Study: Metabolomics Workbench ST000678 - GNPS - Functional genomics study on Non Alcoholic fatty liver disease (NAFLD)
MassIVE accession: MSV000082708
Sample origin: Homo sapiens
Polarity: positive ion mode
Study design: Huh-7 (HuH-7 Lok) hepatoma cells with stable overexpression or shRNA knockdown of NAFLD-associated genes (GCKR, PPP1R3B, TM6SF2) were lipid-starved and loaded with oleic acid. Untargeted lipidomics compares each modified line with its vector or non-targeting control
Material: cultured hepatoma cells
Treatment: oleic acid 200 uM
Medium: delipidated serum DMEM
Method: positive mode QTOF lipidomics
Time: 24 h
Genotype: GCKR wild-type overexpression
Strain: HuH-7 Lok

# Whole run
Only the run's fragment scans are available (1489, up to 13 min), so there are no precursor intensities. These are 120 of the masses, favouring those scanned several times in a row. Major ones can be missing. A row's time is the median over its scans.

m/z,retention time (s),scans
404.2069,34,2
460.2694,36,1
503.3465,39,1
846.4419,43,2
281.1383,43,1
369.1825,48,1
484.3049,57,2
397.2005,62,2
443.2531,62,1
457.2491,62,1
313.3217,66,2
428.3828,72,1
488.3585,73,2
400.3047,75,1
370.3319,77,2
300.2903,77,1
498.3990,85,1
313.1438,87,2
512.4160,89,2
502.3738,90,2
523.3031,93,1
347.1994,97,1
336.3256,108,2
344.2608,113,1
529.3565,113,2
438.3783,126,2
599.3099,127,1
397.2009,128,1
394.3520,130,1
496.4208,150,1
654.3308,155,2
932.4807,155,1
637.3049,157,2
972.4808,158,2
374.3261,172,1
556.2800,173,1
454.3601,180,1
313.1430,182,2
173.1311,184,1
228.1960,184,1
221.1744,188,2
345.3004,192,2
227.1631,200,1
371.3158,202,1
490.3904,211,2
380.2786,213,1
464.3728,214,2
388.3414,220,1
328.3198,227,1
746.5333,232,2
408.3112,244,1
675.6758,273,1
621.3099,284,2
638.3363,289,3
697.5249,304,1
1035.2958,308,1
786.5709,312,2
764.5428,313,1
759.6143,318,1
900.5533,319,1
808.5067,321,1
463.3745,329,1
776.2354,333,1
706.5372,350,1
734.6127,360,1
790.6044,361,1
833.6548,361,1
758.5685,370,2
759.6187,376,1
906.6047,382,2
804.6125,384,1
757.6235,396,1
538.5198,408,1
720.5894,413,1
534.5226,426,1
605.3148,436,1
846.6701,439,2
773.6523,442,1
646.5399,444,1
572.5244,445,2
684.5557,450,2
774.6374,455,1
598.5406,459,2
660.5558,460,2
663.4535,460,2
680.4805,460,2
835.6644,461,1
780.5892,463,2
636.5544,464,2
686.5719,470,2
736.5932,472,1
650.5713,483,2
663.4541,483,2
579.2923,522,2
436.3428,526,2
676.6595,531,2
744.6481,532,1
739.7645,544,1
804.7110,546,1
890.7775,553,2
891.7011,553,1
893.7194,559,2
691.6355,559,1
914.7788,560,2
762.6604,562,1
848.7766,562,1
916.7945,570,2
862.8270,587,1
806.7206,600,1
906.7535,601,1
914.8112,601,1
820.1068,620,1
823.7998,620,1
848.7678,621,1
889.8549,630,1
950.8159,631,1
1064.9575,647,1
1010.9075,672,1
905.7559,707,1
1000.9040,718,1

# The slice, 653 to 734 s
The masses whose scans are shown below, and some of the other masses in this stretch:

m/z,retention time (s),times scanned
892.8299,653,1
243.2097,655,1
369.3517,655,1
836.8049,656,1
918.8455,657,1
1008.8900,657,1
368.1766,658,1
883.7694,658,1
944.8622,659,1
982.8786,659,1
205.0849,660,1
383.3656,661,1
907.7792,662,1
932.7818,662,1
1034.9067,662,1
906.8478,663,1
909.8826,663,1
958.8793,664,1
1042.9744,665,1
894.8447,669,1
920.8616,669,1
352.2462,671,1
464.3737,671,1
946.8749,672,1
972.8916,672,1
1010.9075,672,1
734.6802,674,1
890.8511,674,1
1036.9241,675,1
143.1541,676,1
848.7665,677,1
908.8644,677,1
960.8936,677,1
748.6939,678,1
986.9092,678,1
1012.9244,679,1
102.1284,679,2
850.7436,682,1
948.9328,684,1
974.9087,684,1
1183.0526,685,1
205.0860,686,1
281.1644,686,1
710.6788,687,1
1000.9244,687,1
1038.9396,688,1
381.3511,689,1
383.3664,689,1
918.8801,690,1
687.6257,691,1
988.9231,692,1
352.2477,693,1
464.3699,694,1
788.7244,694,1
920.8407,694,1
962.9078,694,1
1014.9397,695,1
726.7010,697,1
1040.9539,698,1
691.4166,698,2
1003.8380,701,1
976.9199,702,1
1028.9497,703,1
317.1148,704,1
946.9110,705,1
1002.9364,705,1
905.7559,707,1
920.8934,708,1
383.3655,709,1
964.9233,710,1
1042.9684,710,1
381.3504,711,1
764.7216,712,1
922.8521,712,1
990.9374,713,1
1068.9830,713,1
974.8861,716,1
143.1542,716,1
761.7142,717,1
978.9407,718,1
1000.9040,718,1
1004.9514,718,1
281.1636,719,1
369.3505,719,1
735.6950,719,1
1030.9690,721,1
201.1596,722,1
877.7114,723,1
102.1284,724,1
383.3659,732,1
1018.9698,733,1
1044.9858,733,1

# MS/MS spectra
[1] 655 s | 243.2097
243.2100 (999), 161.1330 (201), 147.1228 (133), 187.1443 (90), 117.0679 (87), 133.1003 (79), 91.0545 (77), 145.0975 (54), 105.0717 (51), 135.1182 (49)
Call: The ion is C18H27+. This scan alone may not settle the call.

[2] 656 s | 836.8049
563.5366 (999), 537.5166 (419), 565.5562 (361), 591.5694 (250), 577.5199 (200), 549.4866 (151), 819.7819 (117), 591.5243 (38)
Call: Ion formula probably C53H106NO5+.
Annotated peaks: 563.5366 C37H71O3+; 565.5562 C37H73O3+; 591.5694 C39H75O3+; 819.7819 C53H103O5+ loss of NH3

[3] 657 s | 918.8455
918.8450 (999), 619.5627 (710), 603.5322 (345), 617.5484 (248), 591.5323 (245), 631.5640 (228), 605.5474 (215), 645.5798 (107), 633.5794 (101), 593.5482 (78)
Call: [M+NH4]+ of TG 55:2, C58H108O6 (rule-based lipid annotation). Sum composition; the individual chains are not resolved.
Annotated peaks: 591.5323 C38H71O4+; 593.5482 C38H73O4+; 603.5322 C39H71O4+; 605.5474 C39H73O4+; 617.5484 C40H73O4+; 619.5627 C40H75O4+; 631.5640 C41H75O4+; 633.5794 C41H77O4+; 645.5798 C42H77O4+; 918.8450 C58H112NO6+ precursor

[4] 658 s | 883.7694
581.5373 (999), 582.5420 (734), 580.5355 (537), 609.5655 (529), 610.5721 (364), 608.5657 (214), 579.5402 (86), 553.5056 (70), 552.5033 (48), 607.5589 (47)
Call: Ion formula probably C55H104NaO6+. Another ion of the same compound would help confirm this.

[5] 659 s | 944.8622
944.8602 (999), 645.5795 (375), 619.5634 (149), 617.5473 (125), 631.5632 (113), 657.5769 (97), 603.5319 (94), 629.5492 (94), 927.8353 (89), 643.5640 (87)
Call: triacylglycerol; TG 57:3; C60H110O6; [M+NH4]+. Only the total of carbons and double bonds is known.
Annotated peaks: 603.5319 C39H71O4+; 617.5473 C40H73O4+; 619.5634 C40H75O4+; 629.5492 C41H73O4+; 631.5632 C41H75O4+; 643.5640 C42H75O4+; 645.5795 C42H77O4+; 657.5769 C43H77O4+; 927.8353 C60H111O6+ loss of NH3; 944.8602 C60H114NO6+ precursor

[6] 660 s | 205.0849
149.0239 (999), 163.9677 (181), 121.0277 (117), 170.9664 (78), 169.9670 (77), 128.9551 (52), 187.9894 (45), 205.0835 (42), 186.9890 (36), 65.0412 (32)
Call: Likely Monobutyl phthalate, CCCCOC(=O)c1ccccc1C(=O)O or a close isomer (C12H14O4, [M+H-H2O]+). Class: Benzene and substituted derivatives.
Annotated peaks: 121.0277 C7H5O2+ loss of C5H8O; 149.0239 C8H5O3+ loss of C4H8
Chance of each structure for C12H14O4 [M+H-H2O]+: Monobutyl phthalate, CCCCOC(=O)c1ccccc1C(=O)O, p=0.40; not listed, p=0.60

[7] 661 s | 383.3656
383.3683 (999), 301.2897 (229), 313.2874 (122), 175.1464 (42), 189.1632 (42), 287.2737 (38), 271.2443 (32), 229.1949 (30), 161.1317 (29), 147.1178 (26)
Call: The ion is C28H47+. Class: Steroids and steroid derivatives.
Annotated peaks: 147.1178 C11H15+; 161.1317 C12H17+; 189.1632 C14H21+ loss of C14H26; 229.1949 C17H25+ loss of C11H22; 287.2737 C21H35+ loss of C7H12; 301.2897 C22H37+ loss of C6H10; 313.2874 C23H37+ loss of C5H10; 383.3683 C28H47+ precursor

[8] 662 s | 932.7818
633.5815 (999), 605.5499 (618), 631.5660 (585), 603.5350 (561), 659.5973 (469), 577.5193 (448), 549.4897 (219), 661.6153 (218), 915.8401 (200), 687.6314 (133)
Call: Ion formula probably C57H106NO8+.
Annotated peaks: 549.4897 C35H65O4+; 577.5193 C37H69O4+; 603.5350 C39H71O4+; 605.5499 C39H73O4+; 631.5660 C41H75O4+; 633.5815 C41H77O4+; 659.5973 C43H79O4+; 661.6153 C43H81O4+; 687.6314 C45H83O4+

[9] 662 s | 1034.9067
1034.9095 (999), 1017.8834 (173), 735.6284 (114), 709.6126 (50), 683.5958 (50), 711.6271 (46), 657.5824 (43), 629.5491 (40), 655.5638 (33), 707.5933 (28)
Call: Ion C67H120NO6+, likely [M+NH4]+ of C67H116O6; structure open. Class: Glycerolipids.
Annotated peaks: 629.5491 C41H73O4+; 655.5638 C43H75O4+; 657.5824 C43H77O4+; 683.5958 C45H79O4+; 707.5933 C47H79O4+; 709.6126 C47H81O4+; 711.6271 C47H83O4+; 735.6284 C49H83O4+; 1017.8834 C67H117O6+ loss of NH3; 1034.9095 C67H120NO6+ precursor

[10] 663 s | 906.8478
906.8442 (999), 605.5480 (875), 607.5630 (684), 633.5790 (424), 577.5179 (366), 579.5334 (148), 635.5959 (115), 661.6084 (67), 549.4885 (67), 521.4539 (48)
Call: [M+NH4]+ of TG 54:1, C57H108O6 (rule-based lipid annotation).
Annotated peaks: 521.4539 C33H61O4+; 549.4885 C35H65O4+; 577.5179 C37H69O4+; 579.5334 C37H71O4+; 605.5480 C39H73O4+; 607.5630 C39H75O4+; 633.5790 C41H77O4+; 635.5959 C41H79O4+; 661.6084 C43H81O4+; 906.8442 C57H112NO6+ precursor

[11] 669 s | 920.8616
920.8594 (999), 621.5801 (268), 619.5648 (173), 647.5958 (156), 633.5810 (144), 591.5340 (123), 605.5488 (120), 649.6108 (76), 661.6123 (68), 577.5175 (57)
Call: Level 3: TG 55:1 | C58H110O6 | [M+NH4]+.
Annotated peaks: 577.5175 C37H69O4+; 591.5340 C38H71O4+; 605.5488 C39H73O4+; 619.5648 C40H75O4+; 621.5801 C40H77O4+; 633.5810 C41H77O4+; 647.5958 C42H79O4+; 649.6108 C42H81O4+; 661.6123 C43H81O4+; 920.8594 C58H114NO6+ precursor

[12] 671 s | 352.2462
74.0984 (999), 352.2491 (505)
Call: Ion formula probably C20H34NO4+. This scan alone may not settle the call.

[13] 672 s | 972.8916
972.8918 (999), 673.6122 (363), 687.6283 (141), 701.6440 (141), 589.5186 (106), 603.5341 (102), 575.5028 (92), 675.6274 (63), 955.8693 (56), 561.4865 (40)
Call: [M+NH4]+ of TG 59:3, C62H114O6 (rule-based lipid annotation).
Annotated peaks: 561.4865 C36H65O4+; 575.5028 C37H67O4+; 589.5186 C38H69O4+; 603.5341 C39H71O4+; 673.6122 C44H81O4+; 675.6274 C44H83O4+; 687.6283 C45H83O4+; 701.6440 C46H85O4+; 955.8693 C62H115O6+ loss of NH3; 972.8918 C62H118NO6+ precursor

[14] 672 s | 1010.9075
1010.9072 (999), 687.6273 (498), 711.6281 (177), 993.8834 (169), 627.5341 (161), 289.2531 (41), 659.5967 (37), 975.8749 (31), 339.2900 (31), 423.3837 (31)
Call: Lipid: TG 62:5 (C65H116O6, [M+NH4]+).
Annotated peaks: 289.2531 C20H33O+; 339.2900 C21H39O3+; 423.3837 C27H51O3+; 627.5341 C41H71O4+; 659.5967 C43H79O4+; 687.6273 C45H83O4+; 711.6281 C47H83O4+; 975.8749 C65H115O5+ loss of H2O + NH3; 993.8834 C65H117O6+ loss of NH3; 1010.9072 C65H120NO6+ precursor

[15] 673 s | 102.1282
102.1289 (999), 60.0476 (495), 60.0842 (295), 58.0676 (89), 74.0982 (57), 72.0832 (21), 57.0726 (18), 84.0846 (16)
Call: Ion formula probably C6H16N+.

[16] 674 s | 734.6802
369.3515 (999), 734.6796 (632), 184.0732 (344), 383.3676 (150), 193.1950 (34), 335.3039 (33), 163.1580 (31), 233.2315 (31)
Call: Level 3: CE 23:3 | C50H84O2 | [M+NH4]+.
Annotated peaks: 369.3515 C27H45+; 383.3676 C28H47+; 734.6796 C50H88NO2+ precursor

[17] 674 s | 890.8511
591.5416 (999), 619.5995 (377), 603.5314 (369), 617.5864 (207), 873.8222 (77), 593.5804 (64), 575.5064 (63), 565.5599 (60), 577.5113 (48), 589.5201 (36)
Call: Ion formula probably C57H112NO5+. This scan alone may not settle the call.

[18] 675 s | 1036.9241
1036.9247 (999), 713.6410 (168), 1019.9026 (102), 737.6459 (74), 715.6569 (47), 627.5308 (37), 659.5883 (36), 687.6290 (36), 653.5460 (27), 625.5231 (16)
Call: Ion formula probably C67H122NO6+. Class: Glycerolipids.
Annotated peaks: 625.5231 C41H69O4+; 627.5308 C41H71O4+; 653.5460 C43H73O4+; 659.5883 C42H77NO4+•; 687.6290 C45H83O4+; 713.6410 C47H85O4+; 715.6569 C47H87O4+; 737.6459 C49H85O4+; 1019.9026 C67H119O6+ loss of NH3; 1036.9247 C67H122NO6+ precursor

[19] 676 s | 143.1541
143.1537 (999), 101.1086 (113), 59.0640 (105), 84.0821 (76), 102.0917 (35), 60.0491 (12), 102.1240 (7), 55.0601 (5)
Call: Ion formula probably C8H19N2+. Another ion of the same compound would help confirm this.

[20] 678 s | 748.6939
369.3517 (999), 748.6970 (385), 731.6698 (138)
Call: Level 3: CE 24:3 | C51H86O2 | [M+NH4]+.
Annotated peaks: 369.3517 C27H45+; 731.6698 C51H87O2+ loss of NH3; 748.6970 C51H90NO2+ precursor

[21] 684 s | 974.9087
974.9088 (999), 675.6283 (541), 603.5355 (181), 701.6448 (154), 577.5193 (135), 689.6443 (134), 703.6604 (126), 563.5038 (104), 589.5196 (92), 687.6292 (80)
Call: Lipid: TG 59:2 (C62H116O6, [M+NH4]+).
Annotated peaks: 563.5038 C36H67O4+; 577.5193 C37H69O4+; 589.5196 C38H69O4+; 603.5355 C39H71O4+; 675.6283 C44H83O4+; 687.6292 C45H83O4+; 689.6443 C45H85O4+; 701.6448 C46H85O4+; 703.6604 C46H87O4+; 974.9088 C62H120NO6+ precursor

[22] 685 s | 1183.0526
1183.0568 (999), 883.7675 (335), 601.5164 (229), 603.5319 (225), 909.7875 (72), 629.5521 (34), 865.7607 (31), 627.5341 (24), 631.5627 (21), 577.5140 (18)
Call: The ion is C75H140NO8+.

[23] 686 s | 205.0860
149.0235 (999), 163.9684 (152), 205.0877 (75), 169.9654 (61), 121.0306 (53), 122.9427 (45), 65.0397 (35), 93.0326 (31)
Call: Likely Monobutyl phthalate, CCCCOC(=O)c1ccccc1C(=O)O or a close isomer (C12H14O4, [M+H-H2O]+).
Annotated peaks: 149.0235 C8H5O3+ loss of C4H8; 205.0877 C12H13O3+ precursor
Chance of each structure for C12H14O4 [M+H-H2O]+: Monobutyl phthalate, CCCCOC(=O)c1ccccc1C(=O)O, p=0.39; not listed, p=0.61

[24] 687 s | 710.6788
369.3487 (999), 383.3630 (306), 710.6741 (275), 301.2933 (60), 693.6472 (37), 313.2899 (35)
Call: Lipid: CE 21:1 (C48H84O2, [M+NH4]+). The chain is known only by its carbons and double bonds.

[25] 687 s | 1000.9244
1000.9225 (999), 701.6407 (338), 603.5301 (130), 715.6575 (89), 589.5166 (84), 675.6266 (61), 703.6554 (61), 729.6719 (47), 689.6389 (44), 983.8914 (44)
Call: Level 3: TG 61:3 | C64H118O6 | [M+NH4]+. Only the total of carbons and double bonds is known.
Annotated peaks: 589.5166 C38H69O4+; 675.6266 C44H83O4+; 701.6407 C46H85O4+; 703.6554 C46H87O4+; 715.6575 C47H87O4+; 729.6719 C48H89O4+; 1000.9225 C64H122NO6+ precursor

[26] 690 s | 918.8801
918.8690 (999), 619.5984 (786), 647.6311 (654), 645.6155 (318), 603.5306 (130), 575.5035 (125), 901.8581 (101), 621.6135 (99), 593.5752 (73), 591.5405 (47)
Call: Ion formula probably C59H116NO5+.
Annotated peaks: 619.5984 C41H79O3+; 621.6135 C41H81O3+; 645.6155 C43H81O3+; 647.6311 C43H83O3+; 901.8581 C59H113O5+ loss of NH3

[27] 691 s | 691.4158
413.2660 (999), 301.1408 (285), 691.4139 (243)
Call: Ion formula probably C40H60NaO8+. This scan alone may not settle the call.
Annotated peaks: 301.1408 C16H22NaO4+; 691.4139 C40H60NaO8+ precursor

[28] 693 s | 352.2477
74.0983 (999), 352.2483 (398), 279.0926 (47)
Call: The ion is C20H34NO4+. This scan alone may not settle the call.

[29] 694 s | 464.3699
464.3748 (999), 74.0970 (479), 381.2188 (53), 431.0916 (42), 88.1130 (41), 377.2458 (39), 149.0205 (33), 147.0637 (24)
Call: Ion formula probably C28H50NO4+. Class: Steroids and steroid derivatives.
Annotated peaks: 74.0970 C4H12N+; 88.1130 C5H14N+; 464.3748 C28H50NO4+ precursor

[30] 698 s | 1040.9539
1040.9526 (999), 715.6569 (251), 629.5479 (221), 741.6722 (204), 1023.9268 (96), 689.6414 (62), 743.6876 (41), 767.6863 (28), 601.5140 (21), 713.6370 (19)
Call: Ion C67H126NO6+, likely [M+NH4]+ of C67H122O6; structure open.
Annotated peaks: 629.5479 C41H73O4+; 689.6414 C45H85O4+; 715.6569 C47H87O4+; 741.6722 C49H89O4+; 743.6876 C49H91O4+; 767.6863 C51H91O4+; 1023.9268 C67H123O6+ loss of NH3; 1040.9526 C67H126NO6+ precursor

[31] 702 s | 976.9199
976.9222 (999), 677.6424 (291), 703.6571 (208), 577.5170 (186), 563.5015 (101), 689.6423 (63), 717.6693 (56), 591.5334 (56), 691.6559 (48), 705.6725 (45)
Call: triacylglycerol; TG 59:1; C62H118O6; [M+NH4]+.
Annotated peaks: 563.5015 C36H67O4+; 577.5170 C37H69O4+; 591.5334 C38H71O4+; 677.6424 C44H85O4+; 689.6423 C45H85O4+; 691.6559 C45H87O4+; 703.6571 C46H87O4+; 705.6725 C46H89O4+; 976.9222 C62H122NO6+ precursor

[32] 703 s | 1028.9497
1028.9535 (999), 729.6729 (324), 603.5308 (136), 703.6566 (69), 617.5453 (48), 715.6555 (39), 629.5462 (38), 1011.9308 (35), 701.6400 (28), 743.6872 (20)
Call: Ion C66H126NO6+, likely [M+NH4]+ of C66H122O6; structure open.
Annotated peaks: 603.5308 C39H71O4+; 629.5462 C41H73O4+; 701.6400 C46H85O4+; 703.6566 C46H87O4+; 715.6555 C47H87O4+; 729.6729 C48H89O4+; 743.6872 C49H91O4+; 1011.9308 C66H123O6+ loss of NH3; 1028.9535 C66H126NO6+ precursor

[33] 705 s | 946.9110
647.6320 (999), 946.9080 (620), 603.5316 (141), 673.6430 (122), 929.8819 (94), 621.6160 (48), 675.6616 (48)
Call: Ion formula probably C61H120NO5+.
Annotated peaks: 621.6160 C41H81O3+; 647.6320 C43H83O3+; 675.6616 C45H87O3+; 946.9080 C61H120NO5+ precursor

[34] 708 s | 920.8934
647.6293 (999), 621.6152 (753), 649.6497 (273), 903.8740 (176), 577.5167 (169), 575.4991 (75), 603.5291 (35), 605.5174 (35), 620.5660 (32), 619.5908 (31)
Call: Ion formula probably C59H118NO5+.
Annotated peaks: 621.6152 C41H81O3+; 647.6293 C43H83O3+; 649.6497 C43H85O3+; 903.8740 C59H115O5+ loss of NH3

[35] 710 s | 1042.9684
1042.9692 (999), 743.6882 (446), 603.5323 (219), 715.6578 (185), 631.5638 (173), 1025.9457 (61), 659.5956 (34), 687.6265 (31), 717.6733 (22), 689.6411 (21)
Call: Ion formula probably C67H128NO6+.
Annotated peaks: 603.5323 C39H71O4+; 631.5638 C41H75O4+; 659.5956 C43H79O4+; 687.6265 C45H83O4+; 689.6411 C45H85O4+; 715.6578 C47H87O4+; 717.6733 C47H89O4+; 743.6882 C49H91O4+; 1025.9457 C67H125O6+ loss of NH3; 1042.9692 C67H128NO6+ precursor

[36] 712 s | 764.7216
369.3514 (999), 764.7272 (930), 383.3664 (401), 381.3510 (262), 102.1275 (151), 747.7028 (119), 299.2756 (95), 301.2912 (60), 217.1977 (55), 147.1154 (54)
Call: Likely SE 28:1/24:2, CCCCCC=CCC=CCCCCCCCCCCCCCC(=O)OC1CCC2(C)C(=CCC3C2CCC2(C)C(C(C)CCC(C)C(C)C)CCC32)C1 or a close isomer (C52H90O2, [M+NH4]+).
Annotated peaks: 299.2756 C22H35+; 301.2912 C22H37+; 369.3514 C27H45+; 381.3510 C28H45+; 383.3664 C28H47+; 747.7028 C52H91O2+ loss of NH3; 764.7272 C52H94NO2+ precursor
Chance of each structure for C52H90O2 [M+NH4]+: SE 28:1/24:2, CCCCCC=CCC=CCCCCCCCCCCCCCC(=O)OC1CCC2(C)C(=CCC3C2CCC2(C)C(C(C)CCC(C)C(C)C)CCC32)C1, p=0.36; not listed, p=0.64

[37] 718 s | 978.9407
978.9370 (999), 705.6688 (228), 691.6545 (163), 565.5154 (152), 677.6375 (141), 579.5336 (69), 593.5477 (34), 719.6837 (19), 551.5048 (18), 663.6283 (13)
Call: Level 3: TG 59:0 | C62H120O6 | [M+NH4]+.
Annotated peaks: 551.5048 C35H67O4+; 565.5154 C36H69O4+; 579.5336 C37H71O4+; 593.5477 C38H73O4+; 663.6283 C43H83O4+; 978.9370 C62H124NO6+ precursor

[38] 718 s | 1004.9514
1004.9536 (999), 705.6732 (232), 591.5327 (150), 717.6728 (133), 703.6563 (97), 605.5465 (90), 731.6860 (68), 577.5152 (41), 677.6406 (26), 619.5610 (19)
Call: triacylglycerol; TG 61:1; C64H122O6; [M+NH4]+. Only the total of carbons and double bonds is known.
Annotated peaks: 577.5152 C37H69O4+; 591.5327 C38H71O4+; 605.5465 C39H73O4+; 677.6406 C44H85O4+; 703.6563 C46H87O4+; 705.6732 C46H89O4+; 717.6728 C47H89O4+; 731.6860 C48H91O4+; 1004.9536 C64H126NO6+ precursor

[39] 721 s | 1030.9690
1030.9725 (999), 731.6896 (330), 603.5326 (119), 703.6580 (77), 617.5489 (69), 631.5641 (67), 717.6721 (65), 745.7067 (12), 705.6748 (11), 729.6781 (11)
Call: Ion C66H128NO6+, likely [M+NH4]+ of C66H124O6; structure open. Class: Glycerolipids.
Annotated peaks: 603.5326 C39H71O4+; 617.5489 C40H73O4+; 631.5641 C41H75O4+; 703.6580 C46H87O4+; 717.6721 C47H89O4+; 731.6896 C48H91O4+; 1030.9725 C66H128NO6+ precursor

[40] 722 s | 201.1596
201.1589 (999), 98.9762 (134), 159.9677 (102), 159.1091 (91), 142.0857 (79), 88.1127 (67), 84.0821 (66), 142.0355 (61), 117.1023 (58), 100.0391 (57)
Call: Ion formula probably C10H21N2O2+. This spectrum alone may not be enough to confirm it.

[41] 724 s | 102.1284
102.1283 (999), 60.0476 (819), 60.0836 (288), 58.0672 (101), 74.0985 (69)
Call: Ion formula probably C6H16N+. Some main peaks are unassigned, so the spectrum may be mixed.

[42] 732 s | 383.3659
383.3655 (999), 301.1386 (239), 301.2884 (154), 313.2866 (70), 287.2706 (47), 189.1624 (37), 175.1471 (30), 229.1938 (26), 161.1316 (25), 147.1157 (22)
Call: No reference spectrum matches. Formula: undetermined.

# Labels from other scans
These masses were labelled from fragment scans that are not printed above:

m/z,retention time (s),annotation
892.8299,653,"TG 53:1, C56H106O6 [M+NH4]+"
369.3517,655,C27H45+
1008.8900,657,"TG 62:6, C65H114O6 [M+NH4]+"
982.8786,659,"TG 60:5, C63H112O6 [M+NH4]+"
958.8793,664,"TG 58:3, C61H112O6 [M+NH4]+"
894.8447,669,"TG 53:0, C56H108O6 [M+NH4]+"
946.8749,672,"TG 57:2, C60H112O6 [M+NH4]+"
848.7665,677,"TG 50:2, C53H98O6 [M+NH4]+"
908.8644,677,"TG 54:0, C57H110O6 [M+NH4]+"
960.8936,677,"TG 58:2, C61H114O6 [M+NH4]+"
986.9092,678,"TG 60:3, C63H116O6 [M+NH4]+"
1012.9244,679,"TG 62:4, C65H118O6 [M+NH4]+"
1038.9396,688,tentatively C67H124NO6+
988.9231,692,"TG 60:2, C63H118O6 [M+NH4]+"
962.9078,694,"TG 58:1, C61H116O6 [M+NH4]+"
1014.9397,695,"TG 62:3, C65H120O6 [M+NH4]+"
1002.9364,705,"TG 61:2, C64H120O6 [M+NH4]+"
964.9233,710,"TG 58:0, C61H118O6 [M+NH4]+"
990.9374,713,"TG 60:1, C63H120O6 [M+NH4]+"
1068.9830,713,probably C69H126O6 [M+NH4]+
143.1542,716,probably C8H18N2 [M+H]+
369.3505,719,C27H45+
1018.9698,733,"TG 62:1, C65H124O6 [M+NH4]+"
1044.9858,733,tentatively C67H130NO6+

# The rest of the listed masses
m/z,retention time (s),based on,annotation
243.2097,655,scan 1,probably C18H27+
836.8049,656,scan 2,tentatively C53H106NO5+
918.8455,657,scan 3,"TG 55:2, C58H108O6 [M+NH4]+"
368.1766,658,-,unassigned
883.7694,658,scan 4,tentatively C55H104NaO6+
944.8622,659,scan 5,"TG 57:3, C60H110O6 [M+NH4]+"
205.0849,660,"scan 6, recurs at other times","likely Monobutyl phthalate or an isomer, C12H14O4 [M+H-H2O]+, usually a lab contaminant (perhaps background, or a peak's tail)"
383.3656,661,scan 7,C28H47+
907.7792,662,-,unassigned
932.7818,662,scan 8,tentatively C57H106NO8+
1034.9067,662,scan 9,probably C67H116O6 [M+NH4]+
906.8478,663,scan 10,"TG 54:1, C57H108O6 [M+NH4]+"
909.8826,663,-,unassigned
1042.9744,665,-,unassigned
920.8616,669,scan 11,"TG 55:1, C58H110O6 [M+NH4]+"
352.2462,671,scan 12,tentatively C20H34NO4+
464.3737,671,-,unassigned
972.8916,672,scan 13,"TG 59:3, C62H114O6 [M+NH4]+"
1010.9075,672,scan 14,"TG 62:5, C65H116O6 [M+NH4]+"
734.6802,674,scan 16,"CE 23:3, C50H84O2 [M+NH4]+"
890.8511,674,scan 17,tentatively C57H112NO5+
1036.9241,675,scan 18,tentatively C67H122NO6+
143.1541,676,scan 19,tentatively C8H19N2+
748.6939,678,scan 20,"CE 24:3, C51H86O2 [M+NH4]+"
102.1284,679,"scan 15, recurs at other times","tentatively C6H16N+ (perhaps background, or a peak's tail)"
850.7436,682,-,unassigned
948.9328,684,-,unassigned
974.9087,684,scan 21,"TG 59:2, C62H116O6 [M+NH4]+"
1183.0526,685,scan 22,probably C75H140NO8+
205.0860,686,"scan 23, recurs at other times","likely Monobutyl phthalate or an isomer, C12H14O4 [M+H-H2O]+, usually a lab contaminant (perhaps background, or a peak's tail)"
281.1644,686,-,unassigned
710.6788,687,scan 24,"CE 21:1, C48H84O2 [M+NH4]+"
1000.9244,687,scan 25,"TG 61:3, C64H118O6 [M+NH4]+"
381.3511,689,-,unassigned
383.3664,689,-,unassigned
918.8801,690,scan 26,tentatively C59H116NO5+
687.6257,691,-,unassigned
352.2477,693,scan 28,probably C20H34NO4+
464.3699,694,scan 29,tentatively C28H50NO4+
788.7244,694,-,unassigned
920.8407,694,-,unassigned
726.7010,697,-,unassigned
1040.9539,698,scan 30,probably C67H122O6 [M+NH4]+
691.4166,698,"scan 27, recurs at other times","tentatively C40H60NaO8+ (perhaps background, or a peak's tail)"
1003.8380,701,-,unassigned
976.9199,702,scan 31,"TG 59:1, C62H118O6 [M+NH4]+"
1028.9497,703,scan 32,probably C66H122O6 [M+NH4]+
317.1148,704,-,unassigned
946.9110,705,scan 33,tentatively C61H120NO5+
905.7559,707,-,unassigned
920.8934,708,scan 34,tentatively C59H118NO5+
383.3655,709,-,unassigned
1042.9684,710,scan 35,tentatively C67H128NO6+
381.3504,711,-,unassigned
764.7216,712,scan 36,"likely SE 28:1/24:2 or an isomer, C52H90O2 [M+NH4]+"
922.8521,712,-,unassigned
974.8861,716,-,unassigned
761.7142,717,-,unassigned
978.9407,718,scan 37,"TG 59:0, C62H120O6 [M+NH4]+"
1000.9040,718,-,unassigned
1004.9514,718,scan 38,"TG 61:1, C64H122O6 [M+NH4]+"
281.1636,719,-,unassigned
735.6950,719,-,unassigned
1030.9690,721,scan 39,probably C66H124O6 [M+NH4]+
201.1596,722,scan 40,tentatively C10H21N2O2+
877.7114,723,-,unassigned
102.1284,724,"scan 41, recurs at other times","tentatively C6H16N+ (the spectrum may be mixed) (perhaps background, or a peak's tail)"
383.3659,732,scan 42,unassigned